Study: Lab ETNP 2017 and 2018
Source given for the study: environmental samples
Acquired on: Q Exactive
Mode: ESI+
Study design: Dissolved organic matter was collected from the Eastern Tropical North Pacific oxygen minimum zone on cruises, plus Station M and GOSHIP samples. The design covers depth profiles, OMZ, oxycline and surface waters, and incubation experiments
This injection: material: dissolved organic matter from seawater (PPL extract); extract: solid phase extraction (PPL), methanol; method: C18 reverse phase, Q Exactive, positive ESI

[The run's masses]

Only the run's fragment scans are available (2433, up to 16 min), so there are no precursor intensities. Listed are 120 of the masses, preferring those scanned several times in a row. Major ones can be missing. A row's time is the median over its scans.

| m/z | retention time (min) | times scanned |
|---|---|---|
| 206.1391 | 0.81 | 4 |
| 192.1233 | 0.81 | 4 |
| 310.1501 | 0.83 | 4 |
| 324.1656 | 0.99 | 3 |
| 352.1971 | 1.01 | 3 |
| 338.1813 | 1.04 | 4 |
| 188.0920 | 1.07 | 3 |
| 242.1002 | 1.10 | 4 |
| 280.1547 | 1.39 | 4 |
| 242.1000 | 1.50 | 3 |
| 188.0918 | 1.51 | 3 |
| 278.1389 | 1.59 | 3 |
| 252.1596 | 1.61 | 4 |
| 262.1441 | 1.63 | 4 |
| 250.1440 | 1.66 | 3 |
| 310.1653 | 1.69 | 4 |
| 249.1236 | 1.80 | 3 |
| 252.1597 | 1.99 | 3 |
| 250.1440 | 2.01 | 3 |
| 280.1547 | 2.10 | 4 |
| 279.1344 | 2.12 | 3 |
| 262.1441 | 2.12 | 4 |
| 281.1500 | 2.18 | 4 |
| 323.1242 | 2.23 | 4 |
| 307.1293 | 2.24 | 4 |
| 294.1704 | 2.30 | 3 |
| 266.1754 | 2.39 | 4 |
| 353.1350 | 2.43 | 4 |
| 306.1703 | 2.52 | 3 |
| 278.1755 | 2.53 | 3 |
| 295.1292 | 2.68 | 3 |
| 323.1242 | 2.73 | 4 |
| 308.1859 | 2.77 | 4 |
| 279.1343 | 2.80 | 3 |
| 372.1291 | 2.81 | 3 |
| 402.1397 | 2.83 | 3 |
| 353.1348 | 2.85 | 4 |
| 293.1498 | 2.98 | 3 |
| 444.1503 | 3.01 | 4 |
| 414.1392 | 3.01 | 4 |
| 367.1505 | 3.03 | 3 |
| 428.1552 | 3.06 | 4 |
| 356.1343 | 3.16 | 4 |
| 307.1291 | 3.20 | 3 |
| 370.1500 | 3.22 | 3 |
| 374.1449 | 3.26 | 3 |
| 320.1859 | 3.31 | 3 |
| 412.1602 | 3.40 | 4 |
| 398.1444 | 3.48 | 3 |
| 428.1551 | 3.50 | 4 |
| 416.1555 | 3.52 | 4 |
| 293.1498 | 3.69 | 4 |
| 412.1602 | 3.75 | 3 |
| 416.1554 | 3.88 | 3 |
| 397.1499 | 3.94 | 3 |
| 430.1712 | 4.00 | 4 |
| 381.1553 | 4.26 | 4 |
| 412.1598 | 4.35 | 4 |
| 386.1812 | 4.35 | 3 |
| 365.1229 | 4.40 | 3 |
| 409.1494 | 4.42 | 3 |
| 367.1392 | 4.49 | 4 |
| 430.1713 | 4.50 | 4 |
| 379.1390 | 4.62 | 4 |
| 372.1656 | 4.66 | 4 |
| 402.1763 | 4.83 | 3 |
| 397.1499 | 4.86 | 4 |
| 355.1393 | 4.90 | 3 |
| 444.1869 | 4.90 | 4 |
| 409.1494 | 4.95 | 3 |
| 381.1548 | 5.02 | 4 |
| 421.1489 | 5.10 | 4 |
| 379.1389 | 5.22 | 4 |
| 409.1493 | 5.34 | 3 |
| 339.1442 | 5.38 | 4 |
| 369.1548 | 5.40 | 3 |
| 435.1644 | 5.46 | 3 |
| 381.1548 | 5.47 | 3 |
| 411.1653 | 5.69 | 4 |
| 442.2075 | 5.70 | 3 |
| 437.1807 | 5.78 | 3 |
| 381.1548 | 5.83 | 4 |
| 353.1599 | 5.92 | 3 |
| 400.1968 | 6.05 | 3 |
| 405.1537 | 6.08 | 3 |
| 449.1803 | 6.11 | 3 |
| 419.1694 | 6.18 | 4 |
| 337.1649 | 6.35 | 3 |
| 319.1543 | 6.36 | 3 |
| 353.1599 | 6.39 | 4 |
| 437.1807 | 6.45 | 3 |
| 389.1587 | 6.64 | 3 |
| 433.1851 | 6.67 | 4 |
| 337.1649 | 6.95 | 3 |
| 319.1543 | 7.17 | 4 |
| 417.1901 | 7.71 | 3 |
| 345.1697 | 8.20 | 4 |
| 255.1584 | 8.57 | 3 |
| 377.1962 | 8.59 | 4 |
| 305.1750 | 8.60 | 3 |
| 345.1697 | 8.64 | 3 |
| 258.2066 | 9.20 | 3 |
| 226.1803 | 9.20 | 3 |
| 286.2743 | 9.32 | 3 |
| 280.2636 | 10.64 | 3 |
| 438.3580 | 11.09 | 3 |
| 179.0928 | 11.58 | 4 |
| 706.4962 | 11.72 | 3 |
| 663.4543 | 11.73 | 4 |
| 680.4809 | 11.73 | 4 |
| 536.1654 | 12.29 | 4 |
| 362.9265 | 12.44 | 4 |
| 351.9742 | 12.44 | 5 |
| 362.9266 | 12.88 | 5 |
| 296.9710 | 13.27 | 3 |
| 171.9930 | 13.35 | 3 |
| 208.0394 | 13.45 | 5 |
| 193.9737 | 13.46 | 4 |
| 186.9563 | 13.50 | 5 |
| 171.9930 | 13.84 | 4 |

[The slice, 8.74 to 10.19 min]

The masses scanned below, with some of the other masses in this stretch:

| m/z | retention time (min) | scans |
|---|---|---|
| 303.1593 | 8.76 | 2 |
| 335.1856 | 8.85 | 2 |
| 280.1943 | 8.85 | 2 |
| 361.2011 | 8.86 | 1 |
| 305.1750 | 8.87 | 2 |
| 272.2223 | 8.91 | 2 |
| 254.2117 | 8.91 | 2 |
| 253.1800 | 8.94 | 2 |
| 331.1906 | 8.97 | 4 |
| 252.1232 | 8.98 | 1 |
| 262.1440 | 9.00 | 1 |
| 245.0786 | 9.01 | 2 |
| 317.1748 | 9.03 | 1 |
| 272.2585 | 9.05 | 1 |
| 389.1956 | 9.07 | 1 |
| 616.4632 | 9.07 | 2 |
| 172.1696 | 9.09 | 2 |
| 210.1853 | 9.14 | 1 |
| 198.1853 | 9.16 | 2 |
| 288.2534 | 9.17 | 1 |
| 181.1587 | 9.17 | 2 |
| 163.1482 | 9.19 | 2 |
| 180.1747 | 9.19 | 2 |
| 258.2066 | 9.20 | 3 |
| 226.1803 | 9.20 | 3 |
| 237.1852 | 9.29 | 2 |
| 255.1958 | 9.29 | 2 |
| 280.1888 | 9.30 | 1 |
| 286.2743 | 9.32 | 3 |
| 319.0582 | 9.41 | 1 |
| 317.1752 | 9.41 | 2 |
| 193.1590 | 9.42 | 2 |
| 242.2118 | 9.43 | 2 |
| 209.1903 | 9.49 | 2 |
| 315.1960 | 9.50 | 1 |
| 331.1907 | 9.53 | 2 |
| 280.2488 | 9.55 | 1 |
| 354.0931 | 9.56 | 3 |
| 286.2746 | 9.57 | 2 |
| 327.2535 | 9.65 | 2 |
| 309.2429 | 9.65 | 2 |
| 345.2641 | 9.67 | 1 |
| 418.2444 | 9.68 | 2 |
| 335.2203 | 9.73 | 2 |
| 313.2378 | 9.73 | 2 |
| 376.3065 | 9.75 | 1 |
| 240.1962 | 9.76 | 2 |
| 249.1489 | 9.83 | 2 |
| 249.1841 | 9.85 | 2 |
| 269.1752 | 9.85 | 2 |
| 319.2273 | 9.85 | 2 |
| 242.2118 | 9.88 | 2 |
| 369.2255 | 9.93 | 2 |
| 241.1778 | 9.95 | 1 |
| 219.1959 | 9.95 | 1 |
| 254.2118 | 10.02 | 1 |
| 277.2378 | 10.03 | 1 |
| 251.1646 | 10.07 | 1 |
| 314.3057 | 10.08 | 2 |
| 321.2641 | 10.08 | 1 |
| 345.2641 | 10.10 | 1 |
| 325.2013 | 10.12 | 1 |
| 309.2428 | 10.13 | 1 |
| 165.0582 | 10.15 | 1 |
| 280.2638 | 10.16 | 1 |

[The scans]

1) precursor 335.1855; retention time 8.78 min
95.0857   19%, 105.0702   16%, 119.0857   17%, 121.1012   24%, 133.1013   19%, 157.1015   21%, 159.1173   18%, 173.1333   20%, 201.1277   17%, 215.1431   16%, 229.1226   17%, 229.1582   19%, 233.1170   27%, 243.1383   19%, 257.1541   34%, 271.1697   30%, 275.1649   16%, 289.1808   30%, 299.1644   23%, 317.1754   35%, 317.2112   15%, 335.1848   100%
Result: Composition C19H27O5+; not identified further. Confidence 0.99.
Peak formulas, by exact mass:
- 95.0857: C7H11+
- 105.0702: C8H9+
- 119.0857: C9H11+
- 121.1012: C9H13+
- 133.1013: C10H13+
- 157.1015: C12H13+
- 159.1173: C12H15+
- 173.1333: C13H17+
- 201.1277: C14H17O+
- 215.1431: C15H19O+
- 229.1226: C15H17O2+
- 229.1582: C16H21O+
- 233.1170: C14H17O3+
- 243.1383: C16H19O2+
- 257.1541: C17H21O2+
- 271.1697: C18H23O2+
- 275.1649: C17H23O3+
- 289.1808: C18H25O3+
- 299.1644: C19H23O3+
- 317.1754: C19H25O4+
- 335.1848: C19H27O5+ (precursor)

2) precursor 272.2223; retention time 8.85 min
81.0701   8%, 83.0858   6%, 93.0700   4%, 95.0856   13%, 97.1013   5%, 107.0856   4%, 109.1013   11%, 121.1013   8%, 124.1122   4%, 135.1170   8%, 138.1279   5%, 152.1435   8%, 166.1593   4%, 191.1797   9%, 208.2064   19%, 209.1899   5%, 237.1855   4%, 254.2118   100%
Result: C15H30NO3+; most likely C15H29NO3 as [M+H]+. No structure assigned. Confidence 0.98.
Peak formulas, by exact mass:
- 81.0701: C6H9+
- 83.0858: C6H11+
- 93.0700: C7H9+
- 95.0856: C7H11+
- 97.1013: C7H13+
- 107.0856: C8H11+
- 109.1013: C8H13+
- 121.1013: C9H13+
- 124.1122: C8H14N+
- 135.1170: C10H15+
- 138.1279: C9H16N+
- 152.1435: C10H18N+
- 166.1593: C11H20N+
- 191.1797: C14H23+
- 208.2064: C14H26N+
- 209.1899: C14H25O+
- 237.1855: C15H25O2+
- 254.2118: C15H28NO2+
Possible structures for C15H29NO3 [M+H]+ (probability):
- 15-amino-15-oxopentadecanoic acid, NC(=O)CCCCCCCCCCCCCC(=O)O (in silico): 0.16
- something else: 0.84

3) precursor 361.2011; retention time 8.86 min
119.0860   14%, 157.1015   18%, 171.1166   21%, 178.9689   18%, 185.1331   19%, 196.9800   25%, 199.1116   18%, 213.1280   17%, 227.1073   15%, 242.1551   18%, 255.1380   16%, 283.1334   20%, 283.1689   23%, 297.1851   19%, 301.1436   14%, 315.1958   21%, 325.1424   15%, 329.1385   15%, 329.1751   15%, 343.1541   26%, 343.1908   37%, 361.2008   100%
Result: Composition C21H29O5+; not identified further. Confidence 0.99.
Peak formulas, by exact mass:
- 119.0860: C9H11+
- 157.1015: C12H13+
- 171.1166: C13H15+
- 185.1331: C14H17+
- 199.1116: C14H15O+
- 213.1280: C15H17O+
- 227.1073: C15H15O2+
- 255.1380: C17H19O2+
- 283.1334: C18H19O3+
- 283.1689: C19H23O2+
- 297.1851: C20H25O2+
- 301.1436: C18H21O4+
- 315.1958: C20H27O3+
- 329.1751: C20H25O4+
- 343.1908: C21H27O4+
- 361.2008: C21H29O5+ (precursor)

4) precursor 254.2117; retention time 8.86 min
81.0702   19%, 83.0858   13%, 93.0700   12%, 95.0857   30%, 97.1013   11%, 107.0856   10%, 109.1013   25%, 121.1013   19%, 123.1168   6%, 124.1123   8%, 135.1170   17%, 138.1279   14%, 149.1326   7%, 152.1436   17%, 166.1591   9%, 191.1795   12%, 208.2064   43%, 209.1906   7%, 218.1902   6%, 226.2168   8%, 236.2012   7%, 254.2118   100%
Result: Elutes with scan 2, and the two masses fit one molecule, C15H29NO3, as [M+H]+ there and [M+H-H2O]+ here. The ion is then C15H28NO2+.
Peak formulas, by exact mass:
- 81.0702: C6H9+
- 83.0858: C6H11+
- 93.0700: C7H9+
- 95.0857: C7H11+
- 97.1013: C7H13+
- 107.0856: C8H11+
- 109.1013: C8H13+
- 121.1013: C9H13+
- 123.1168: C9H15+
- 124.1123: C8H14N+
- 135.1170: C10H15+
- 138.1279: C9H16N+
- 149.1326: C11H17+
- 152.1436: C10H18N+
- 166.1591: C11H20N+
- 191.1795: C14H23+
- 208.2064: C14H26N+
- 209.1906: C14H25O+
- 218.1902: C15H24N+
- 226.2168: C14H28NO+
- 236.2012: C15H26NO+
- 254.2118: C15H28NO2+ (precursor)

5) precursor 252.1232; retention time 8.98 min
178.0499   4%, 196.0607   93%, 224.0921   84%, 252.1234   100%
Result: Composition C13H18NO4+; not identified further. Confidence 1.00. Class: Pyridines and derivatives.
Peak formulas, by exact mass:
- 178.0499: C9H8NO3+
- 196.0607: C9H10NO4+
- 224.0921: C11H14NO4+
- 252.1234: C13H18NO4+ (precursor)

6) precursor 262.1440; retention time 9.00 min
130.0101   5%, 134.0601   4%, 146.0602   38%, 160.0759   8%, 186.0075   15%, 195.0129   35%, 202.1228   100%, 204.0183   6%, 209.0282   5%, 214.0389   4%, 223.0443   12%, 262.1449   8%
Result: C15H20NO3+; most likely C15H19NO3 as [M+H]+. No structure assigned. Confidence 0.93.
Peak formulas, by exact mass:
- 134.0601: C8H8NO+
- 146.0602: C9H8NO+
- 160.0759: C10H10NO+
- 202.1228: C13H16NO+
- 262.1449: C15H20NO3+ (precursor)

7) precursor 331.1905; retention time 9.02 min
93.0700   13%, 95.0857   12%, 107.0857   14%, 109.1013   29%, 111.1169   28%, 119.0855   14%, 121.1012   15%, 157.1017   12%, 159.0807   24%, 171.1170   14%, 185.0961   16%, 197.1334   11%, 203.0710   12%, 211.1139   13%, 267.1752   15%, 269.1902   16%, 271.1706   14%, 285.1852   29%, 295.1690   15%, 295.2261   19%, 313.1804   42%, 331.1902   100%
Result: Composition C20H27O4+; not identified further. Confidence 1.00.
Peak formulas, by exact mass:
- 93.0700: C7H9+
- 95.0857: C7H11+
- 107.0857: C8H11+
- 109.1013: C8H13+
- 111.1169: C8H15+
- 119.0855: C9H11+
- 121.1012: C9H13+
- 157.1017: C12H13+
- 159.0807: C11H11O+
- 171.1170: C13H15+
- 185.0961: C13H13O+
- 197.1334: C15H17+
- 203.0710: C12H11O3+
- 267.1752: C19H23O+
- 269.1902: C19H25O+
- 271.1706: C18H23O2+
- 285.1852: C19H25O2+
- 295.1690: C20H23O2+
- 313.1804: C20H25O3+
- 331.1902: C20H27O4+ (precursor)

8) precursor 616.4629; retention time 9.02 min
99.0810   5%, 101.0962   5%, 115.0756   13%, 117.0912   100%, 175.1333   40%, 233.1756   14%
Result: [M+NH4]+ of C30H62O11: PPG (10), CC(O)COC(C)COC(C)COC(C)COC(C)COC(C)COC(C)COC(C)COC(C)COC(C)CO, or an isomer much like it. Confidence 0.93.
Peak formulas, by exact mass:
- 99.0810: C6H11O+
- 101.0962: C6H13O+
- 115.0756: C6H11O2+
- 117.0912: C6H13O2+
- 175.1333: C9H19O3+
- 233.1756: C12H25O4+
Possible structures for C30H62O11 [M+NH4]+ (probability):
- PPG (10), CC(O)COC(C)COC(C)COC(C)COC(C)COC(C)COC(C)COC(C)COC(C)COC(C)CO: 0.47
- CC(O)COC(C)COC(C)COC(C)COC(C)COCC(C)OCC(C)OCC(C)OCC(C)OCC(C)O: 0.10
- something else: 0.43

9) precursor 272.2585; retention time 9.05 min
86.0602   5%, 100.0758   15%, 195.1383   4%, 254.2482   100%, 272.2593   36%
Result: C16H34NO2+; most likely C16H33NO2 as [M+H]+. No structure assigned. Confidence 0.80.
Peak formulas, by exact mass:
- 86.0602: C4H8NO+
- 100.0758: C5H10NO+
- 254.2482: C16H32NO+
- 272.2593: C16H34NO2+ (precursor)
Possible structures for C16H33NO2 [M+H]+ (probability):
- CCCCCCCCCCCCN1CCOC(O)C1 (in silico): 0.11
- something else: 0.89

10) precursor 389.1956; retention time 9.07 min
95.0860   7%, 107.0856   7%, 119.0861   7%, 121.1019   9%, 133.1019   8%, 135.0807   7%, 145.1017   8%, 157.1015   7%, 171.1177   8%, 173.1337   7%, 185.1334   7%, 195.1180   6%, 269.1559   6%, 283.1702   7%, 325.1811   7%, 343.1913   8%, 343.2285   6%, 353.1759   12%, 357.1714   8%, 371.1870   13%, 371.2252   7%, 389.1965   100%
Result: Composition C22H29O6+; not identified further. Confidence 1.00.
Peak formulas, by exact mass:
- 95.0860: C7H11+
- 107.0856: C8H11+
- 119.0861: C9H11+
- 121.1019: C9H13+
- 133.1019: C10H13+
- 135.0807: C9H11O+
- 145.1017: C11H13+
- 157.1015: C12H13+
- 171.1177: C13H15+
- 173.1337: C13H17+
- 185.1334: C14H17+
- 195.1180: C15H15+
- 283.1702: C19H23O2+
- 325.1811: C21H25O3+
- 343.1913: C21H27O4+
- 353.1759: C22H25O4+
- 357.1714: C21H25O5+
- 371.1870: C22H27O5+
- 389.1965: C22H29O6+ (precursor)

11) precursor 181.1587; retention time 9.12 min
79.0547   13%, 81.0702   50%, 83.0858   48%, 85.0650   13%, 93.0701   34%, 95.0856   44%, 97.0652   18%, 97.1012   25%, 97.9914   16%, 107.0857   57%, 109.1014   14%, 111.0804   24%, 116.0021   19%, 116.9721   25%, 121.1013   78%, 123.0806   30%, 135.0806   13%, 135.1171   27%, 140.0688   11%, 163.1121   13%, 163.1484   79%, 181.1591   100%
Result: Composition C12H21O+; not identified further. Confidence 1.00.
Peak formulas, by exact mass:
- 79.0547: C6H7+
- 81.0702: C6H9+
- 83.0858: C6H11+
- 85.0650: C5H9O+
- 93.0701: C7H9+
- 95.0856: C7H11+
- 97.0652: C6H9O+
- 97.1012: C7H13+
- 107.0857: C8H11+
- 109.1014: C8H13+
- 111.0804: C7H11O+
- 121.1013: C9H13+
- 123.0806: C8H11O+
- 135.1171: C10H15+
- 163.1484: C12H19+
- 181.1591: C12H21O+ (precursor)

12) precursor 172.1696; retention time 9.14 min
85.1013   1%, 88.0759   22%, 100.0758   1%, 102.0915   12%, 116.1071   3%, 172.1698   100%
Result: Composition C10H22NO+; not identified further. Confidence 1.00.
Peak formulas, by exact mass:
- 85.1013: C6H13+
- 88.0759: C4H10NO+
- 100.0758: C5H10NO+
- 102.0915: C5H12NO+
- 116.1071: C6H14NO+
- 172.1698: C10H22NO+ (precursor)

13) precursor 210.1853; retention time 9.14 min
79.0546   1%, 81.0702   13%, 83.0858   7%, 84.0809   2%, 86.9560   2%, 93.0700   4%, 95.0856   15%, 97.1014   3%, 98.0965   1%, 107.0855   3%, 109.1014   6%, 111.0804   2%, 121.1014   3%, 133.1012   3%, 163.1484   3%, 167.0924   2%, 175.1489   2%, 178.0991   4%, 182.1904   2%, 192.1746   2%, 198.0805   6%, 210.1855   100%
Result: Composition C13H24NO+; not identified further. Confidence 1.00.
Peak formulas, by exact mass:
- 79.0546: C6H7+
- 81.0702: C6H9+
- 83.0858: C6H11+
- 84.0809: C5H10N+
- 93.0700: C7H9+
- 95.0856: C7H11+
- 97.1014: C7H13+
- 98.0965: C6H12N+
- 107.0855: C8H11+
- 109.1014: C8H13+
- 111.0804: C7H11O+
- 121.1014: C9H13+
- 133.1012: C10H13+
- 163.1484: C12H19+
- 175.1489: C13H19+
- 182.1904: C12H24N+
- 192.1746: C13H22N+
- 210.1855: C13H24NO+ (precursor)

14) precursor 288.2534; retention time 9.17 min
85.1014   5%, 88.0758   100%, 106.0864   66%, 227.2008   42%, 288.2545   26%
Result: [M+H]+, C16H33NO3, CCCCCCCCCCCC(=O)N(CCO)CCO, Lauryl diethanolamide [level 2] The spectrum does not place double bonds or branches.
Peak formulas, by exact mass:
- 85.1014: C6H13+
- 88.0758: C4H10NO+
- 106.0864: C4H12NO2+
- 227.2008: C14H27O2+
- 288.2545: C16H34NO3+ (precursor)

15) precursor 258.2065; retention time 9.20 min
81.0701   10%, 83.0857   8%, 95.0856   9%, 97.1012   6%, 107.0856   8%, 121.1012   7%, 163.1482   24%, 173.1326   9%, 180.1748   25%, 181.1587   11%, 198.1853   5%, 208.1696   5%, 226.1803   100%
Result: Composition C14H28NO3+; not identified further. Confidence 1.00.
Peak formulas, by exact mass:
- 81.0701: C6H9+
- 83.0857: C6H11+
- 95.0856: C7H11+
- 97.1012: C7H13+
- 107.0856: C8H11+
- 121.1012: C9H13+
- 163.1482: C12H19+
- 173.1326: C13H17+
- 180.1748: C12H22N+
- 181.1587: C12H21O+
- 198.1853: C12H24NO+
- 208.1696: C13H22NO+
- 226.1803: C13H24NO2+

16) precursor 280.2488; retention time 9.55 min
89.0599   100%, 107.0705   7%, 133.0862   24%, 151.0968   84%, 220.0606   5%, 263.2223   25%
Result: C14H34NO4+; most likely C14H30O4 as [M+NH4]+. No structure assigned. Confidence 0.99. Class: Organooxygen compounds.
Peak formulas, by exact mass:
- 107.0705: C4H11O3+
- 151.0968: C6H15O4+
- 263.2223: C14H31O4+
Possible structures for C14H30O4 [M+NH4]+ (probability):
- 2-[2-(2-octoxyethoxy)ethoxy]ethanol, CCCCCCCCOCCOCCOCCO: 0.43
- something else: 0.57

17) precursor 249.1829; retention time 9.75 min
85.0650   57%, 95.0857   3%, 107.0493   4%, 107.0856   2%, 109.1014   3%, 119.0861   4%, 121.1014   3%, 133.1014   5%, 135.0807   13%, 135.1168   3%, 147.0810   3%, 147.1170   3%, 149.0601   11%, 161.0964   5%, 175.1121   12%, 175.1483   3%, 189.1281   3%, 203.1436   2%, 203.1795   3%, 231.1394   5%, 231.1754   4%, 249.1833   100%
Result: C14H26NaO2+; most likely C14H26O2 as [M+Na]+. No structure assigned. This ion alone may not settle the call. Confidence 0.91.
Peak formulas, by exact mass:
- 85.0650: C5H9O+
- 95.0857: C7H11+
- 107.0856: C8H11+
- 109.1014: C8H13+
- 119.0861: C9H11+
- 121.1014: C9H13+
- 133.1014: C10H13+
- 135.1168: C10H15+
- 147.1170: C11H15+
- 175.1483: C13H19+
- 249.1833: C14H26NaO2+ (precursor)

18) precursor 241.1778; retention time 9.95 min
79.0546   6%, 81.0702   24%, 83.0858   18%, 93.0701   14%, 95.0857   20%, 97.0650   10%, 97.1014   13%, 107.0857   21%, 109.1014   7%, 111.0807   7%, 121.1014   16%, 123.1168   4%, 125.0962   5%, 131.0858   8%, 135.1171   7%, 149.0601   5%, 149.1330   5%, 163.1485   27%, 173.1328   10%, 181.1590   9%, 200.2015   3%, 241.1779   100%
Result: C12H26NaO3+; most likely C12H26O3 as [M+Na]+. No structure assigned. This ion alone may not settle the call. Confidence 0.93.
Peak formulas, by exact mass:
- 79.0546: C6H7+
- 81.0702: C6H9+
- 83.0858: C6H11+
- 93.0701: C7H9+
- 95.0857: C7H11+
- 97.0650: C6H9O+
- 97.1014: C7H13+
- 107.0857: C8H11+
- 109.1014: C8H13+
- 111.0807: C7H11O+
- 121.1014: C9H13+
- 123.1168: C9H15+
- 125.0962: C8H13O+
- 135.1171: C10H15+
- 149.1330: C11H17+
- 163.1485: C12H19+
- 181.1590: C12H21O+
- 241.1779: C12H26NaO3+ (precursor)

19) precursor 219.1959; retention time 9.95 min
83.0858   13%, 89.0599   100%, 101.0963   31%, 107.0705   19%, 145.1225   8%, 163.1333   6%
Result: Elutes with scan 18, and the two masses fit one molecule, C12H26O3, as [M+Na]+ there and [M+H]+ here. [M+H]+ of C12H26O3; a weak lead is 1-[2-(2-butoxyethoxy)ethoxy]butane, CCCCOCCOCCOCCCC or something close to it. Confidence 0.51.
Peak formulas, by exact mass:
- 83.0858: C6H11+
- 101.0963: C6H13O+
- 107.0705: C4H11O3+
- 145.1225: C8H17O2+
- 163.1333: C8H19O3+

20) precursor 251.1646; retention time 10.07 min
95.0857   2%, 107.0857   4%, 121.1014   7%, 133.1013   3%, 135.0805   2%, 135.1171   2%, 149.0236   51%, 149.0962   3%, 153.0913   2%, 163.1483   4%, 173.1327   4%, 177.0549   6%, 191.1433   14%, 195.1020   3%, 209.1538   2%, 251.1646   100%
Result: C15H23O3+; most likely C15H22O3 as [M+H]+. No structure assigned.

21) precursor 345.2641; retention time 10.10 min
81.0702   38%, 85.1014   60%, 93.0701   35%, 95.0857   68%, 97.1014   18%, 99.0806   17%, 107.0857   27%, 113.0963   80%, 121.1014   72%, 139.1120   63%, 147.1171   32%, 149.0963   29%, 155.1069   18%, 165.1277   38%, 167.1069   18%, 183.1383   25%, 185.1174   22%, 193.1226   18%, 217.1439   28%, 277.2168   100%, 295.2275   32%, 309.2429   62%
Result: A weak lead: FA 18:1;O3 methyl ester, C19H36O5, [M+H]+. Confidence 0.54.
Peak formulas, by exact mass:
- 81.0702: C6H9+
- 85.1014: C6H13+
- 93.0701: C7H9+
- 95.0857: C7H11+
- 97.1014: C7H13+
- 99.0806: C6H11O+
- 107.0857: C8H11+
- 113.0963: C7H13O+
- 121.1014: C9H13+
- 139.1120: C9H15O+
- 147.1171: C11H15+
- 149.0963: C10H13O+
- 155.1069: C9H15O2+
- 165.1277: C11H17O+
- 167.1069: C10H15O2+
- 183.1383: C11H19O2+
- 185.1174: C10H17O3+
- 217.1439: C11H21O4+
- 277.2168: C18H29O2+
- 295.2275: C18H31O3+
- 309.2429: C19H33O3+

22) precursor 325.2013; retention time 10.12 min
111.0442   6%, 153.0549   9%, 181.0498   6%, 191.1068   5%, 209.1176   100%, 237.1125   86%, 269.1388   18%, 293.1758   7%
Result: C18H29O5+; most likely C18H28O5 as [M+H]+. No structure assigned. Confidence 0.84.
Peak formulas, by exact mass:
- 111.0442: C6H7O2+
- 153.0549: C8H9O3+
- 181.0498: C9H9O4+
- 191.1068: C12H15O2+
- 209.1176: C12H17O3+
- 237.1125: C13H17O4+
- 269.1388: C14H21O5+
- 293.1758: C17H25O4+

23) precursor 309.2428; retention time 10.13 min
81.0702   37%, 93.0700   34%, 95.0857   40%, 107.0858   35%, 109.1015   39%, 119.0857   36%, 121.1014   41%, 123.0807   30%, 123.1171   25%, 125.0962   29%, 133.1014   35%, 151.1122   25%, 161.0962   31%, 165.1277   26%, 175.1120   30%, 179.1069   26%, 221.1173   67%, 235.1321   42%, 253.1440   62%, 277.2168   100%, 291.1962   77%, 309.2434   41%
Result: Appears at about the same time as scan 21, and together they fit one molecule, C19H36O5, as [M+H]+ there and [M+H-2H2O]+ here. That would make the ion C19H33O3+.
Peak formulas, by exact mass:
- 81.0702: C6H9+
- 93.0700: C7H9+
- 95.0857: C7H11+
- 107.0858: C8H11+
- 109.1015: C8H13+
- 119.0857: C9H11+
- 121.1014: C9H13+
- 123.0807: C8H11O+
- 123.1171: C9H15+
- 125.0962: C8H13O+
- 133.1014: C10H13+
- 151.1122: C10H15O+
- 161.0962: C11H13O+
- 165.1277: C11H17O+
- 179.1069: C11H15O2+
- 277.2168: C18H29O2+
- 309.2434: C19H33O3+ (precursor)

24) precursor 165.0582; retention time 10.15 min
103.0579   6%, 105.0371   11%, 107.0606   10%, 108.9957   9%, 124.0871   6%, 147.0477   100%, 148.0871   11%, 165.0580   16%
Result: Tentative composition C6H13O3S+. Confidence 0.52.
Peak formulas, by exact mass:
- 103.0579: C5H11S+
- 105.0371: C4H9OS+
- 108.9957: C2H5O3S+
- 147.0477: C6H11O2S+
- 165.0580: C6H13O3S+ (precursor)

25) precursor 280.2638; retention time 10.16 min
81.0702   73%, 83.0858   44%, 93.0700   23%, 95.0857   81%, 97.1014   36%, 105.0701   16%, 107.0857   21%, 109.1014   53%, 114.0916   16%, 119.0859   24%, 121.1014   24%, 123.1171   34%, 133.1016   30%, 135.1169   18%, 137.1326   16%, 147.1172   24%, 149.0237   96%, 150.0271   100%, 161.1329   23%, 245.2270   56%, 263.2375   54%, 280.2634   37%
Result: Composition C18H34NO+; not identified further. Confidence 0.97. Class: Fatty Acyls.
Peak formulas, by exact mass:
- 81.0702: C6H9+
- 83.0858: C6H11+
- 93.0700: C7H9+
- 95.0857: C7H11+
- 97.1014: C7H13+
- 105.0701: C8H9+
- 107.0857: C8H11+
- 109.1014: C8H13+
- 114.0916: C6H12NO+
- 119.0859: C9H11+
- 121.1014: C9H13+
- 123.1171: C9H15+
- 133.1016: C10H13+
- 135.1169: C10H15+
- 137.1326: C10H17+
- 147.1172: C11H15+
- 245.2270: C18H29+
- 263.2375: C18H31O+
- 280.2634: C18H34NO+ (precursor)

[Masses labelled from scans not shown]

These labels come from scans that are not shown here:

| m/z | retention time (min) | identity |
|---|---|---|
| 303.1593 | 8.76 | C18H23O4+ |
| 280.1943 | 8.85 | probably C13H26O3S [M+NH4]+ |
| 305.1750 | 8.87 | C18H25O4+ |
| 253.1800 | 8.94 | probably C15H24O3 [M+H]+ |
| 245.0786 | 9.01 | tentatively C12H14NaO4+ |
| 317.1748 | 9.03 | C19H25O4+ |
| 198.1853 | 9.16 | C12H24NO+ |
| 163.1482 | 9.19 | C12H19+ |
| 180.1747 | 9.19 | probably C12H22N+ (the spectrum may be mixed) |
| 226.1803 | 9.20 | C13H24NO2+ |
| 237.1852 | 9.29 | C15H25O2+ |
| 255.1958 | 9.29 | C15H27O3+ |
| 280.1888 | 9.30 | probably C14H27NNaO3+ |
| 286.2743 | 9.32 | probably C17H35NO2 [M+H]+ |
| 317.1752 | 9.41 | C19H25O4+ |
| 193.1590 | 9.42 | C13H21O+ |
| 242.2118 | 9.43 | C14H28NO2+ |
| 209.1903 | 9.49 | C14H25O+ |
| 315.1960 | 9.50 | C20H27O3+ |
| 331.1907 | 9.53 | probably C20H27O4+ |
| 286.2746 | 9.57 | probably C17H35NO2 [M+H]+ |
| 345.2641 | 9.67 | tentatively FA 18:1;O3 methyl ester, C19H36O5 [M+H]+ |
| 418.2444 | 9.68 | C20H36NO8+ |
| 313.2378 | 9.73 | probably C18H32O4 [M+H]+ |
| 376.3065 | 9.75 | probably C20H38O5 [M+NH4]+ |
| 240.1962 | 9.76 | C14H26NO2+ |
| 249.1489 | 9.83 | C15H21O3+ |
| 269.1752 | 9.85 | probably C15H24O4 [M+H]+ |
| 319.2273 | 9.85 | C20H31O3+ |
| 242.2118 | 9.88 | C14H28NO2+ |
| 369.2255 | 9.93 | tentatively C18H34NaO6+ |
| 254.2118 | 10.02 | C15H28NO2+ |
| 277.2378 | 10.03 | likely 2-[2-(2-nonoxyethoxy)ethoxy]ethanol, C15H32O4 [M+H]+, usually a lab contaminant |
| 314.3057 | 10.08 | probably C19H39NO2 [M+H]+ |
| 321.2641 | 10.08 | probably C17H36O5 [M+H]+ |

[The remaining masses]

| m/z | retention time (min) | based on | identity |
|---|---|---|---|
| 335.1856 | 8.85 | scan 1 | C19H27O5+ |
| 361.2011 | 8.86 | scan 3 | C21H29O5+ |
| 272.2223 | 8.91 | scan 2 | probably C15H29NO3 [M+H]+ |
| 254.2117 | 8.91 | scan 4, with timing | probably [M+H-H2O]+ of the molecule that gives 272.2223 (C15H29NO3) |
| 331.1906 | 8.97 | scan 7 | C20H27O4+ |
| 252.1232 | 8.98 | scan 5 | C13H18NO4+ |
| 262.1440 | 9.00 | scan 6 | probably C15H19NO3 [M+H]+ |
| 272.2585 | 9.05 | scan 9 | probably C16H33NO2 [M+H]+ |
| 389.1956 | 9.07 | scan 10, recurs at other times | C22H29O6+ (perhaps background, or a peak's tail) |
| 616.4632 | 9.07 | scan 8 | PPG (10) or an isomer, C30H62O11 [M+NH4]+, usually a lab contaminant |
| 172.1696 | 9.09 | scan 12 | C10H22NO+ |
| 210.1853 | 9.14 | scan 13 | C13H24NO+ |
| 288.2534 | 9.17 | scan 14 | putatively Lauryl diethanolamide or an isomer, C16H33NO3 [M+H]+, usually a lab contaminant |
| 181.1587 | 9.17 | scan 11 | C12H21O+ |
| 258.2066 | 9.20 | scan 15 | C14H28NO3+ |
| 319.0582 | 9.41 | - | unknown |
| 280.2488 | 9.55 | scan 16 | probably C14H30O4 [M+NH4]+ |
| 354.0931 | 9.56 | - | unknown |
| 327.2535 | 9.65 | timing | probably [M+H-H2O]+ of the molecule that gives 345.2641 (tentatively FA 18:1;O3 methyl ester) |
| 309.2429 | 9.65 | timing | probably [M+H-2H2O]+ of the molecule that gives 345.2641 (tentatively FA 18:1;O3 methyl ester) |
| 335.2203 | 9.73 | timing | probably [M+Na]+ of the molecule that gives 313.2378 (C18H32O4) |
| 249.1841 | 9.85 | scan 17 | probably C14H26O2 [M+Na]+ |
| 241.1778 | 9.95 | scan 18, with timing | probably [M+Na]+ of the molecule that gives 219.1959 (tentatively 1-[2-(2-butoxyethoxy)ethoxy]butane or an isomer), usually a lab contaminant |
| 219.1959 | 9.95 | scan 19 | tentatively 1-[2-(2-butoxyethoxy)ethoxy]butane or an isomer, C12H26O3 [M+H]+, usually a lab contaminant |
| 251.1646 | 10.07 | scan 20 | probably C15H22O3 [M+H]+ |
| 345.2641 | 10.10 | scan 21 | tentatively FA 18:1;O3 methyl ester, C19H36O5 [M+H]+ |
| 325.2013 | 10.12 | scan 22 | probably C18H28O5 [M+H]+ |
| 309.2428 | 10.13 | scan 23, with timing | probably [M+H-2H2O]+ of the molecule that gives 345.2641 (tentatively FA 18:1;O3 methyl ester) |
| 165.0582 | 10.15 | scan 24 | tentatively C6H13O3S+ |
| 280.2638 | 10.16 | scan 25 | C18H34NO+ |

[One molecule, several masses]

- At 8.91 min, 2 masses probably come from one molecule, C15H29NO3: 272.2223 [M+H]+ and 254.2117 [M+H-H2O]+.
- At 9.67 min, 3 masses probably come from one molecule, tentatively FA 18:1;O3 methyl ester (C19H36O5): 345.2641 [M+H]+, 327.2535 [M+H-H2O]+ and 309.2429 [M+H-2H2O]+.
- At 9.73 min, 2 masses probably come from one molecule, C18H32O4: 313.2378 [M+H]+ and 335.2203 [M+Na]+.
- At 9.95 min, 2 masses probably come from one molecule, tentatively 1-[2-(2-butoxyethoxy)ethoxy]butane or an isomer (C12H26O3), usually a lab contaminant: 219.1959 [M+H]+ and 241.1778 [M+Na]+.
- At 10.10 min, 2 masses probably come from one molecule, tentatively FA 18:1;O3 methyl ester (C19H36O5): 345.2641 [M+H]+ and 309.2428 [M+H-2H2O]+.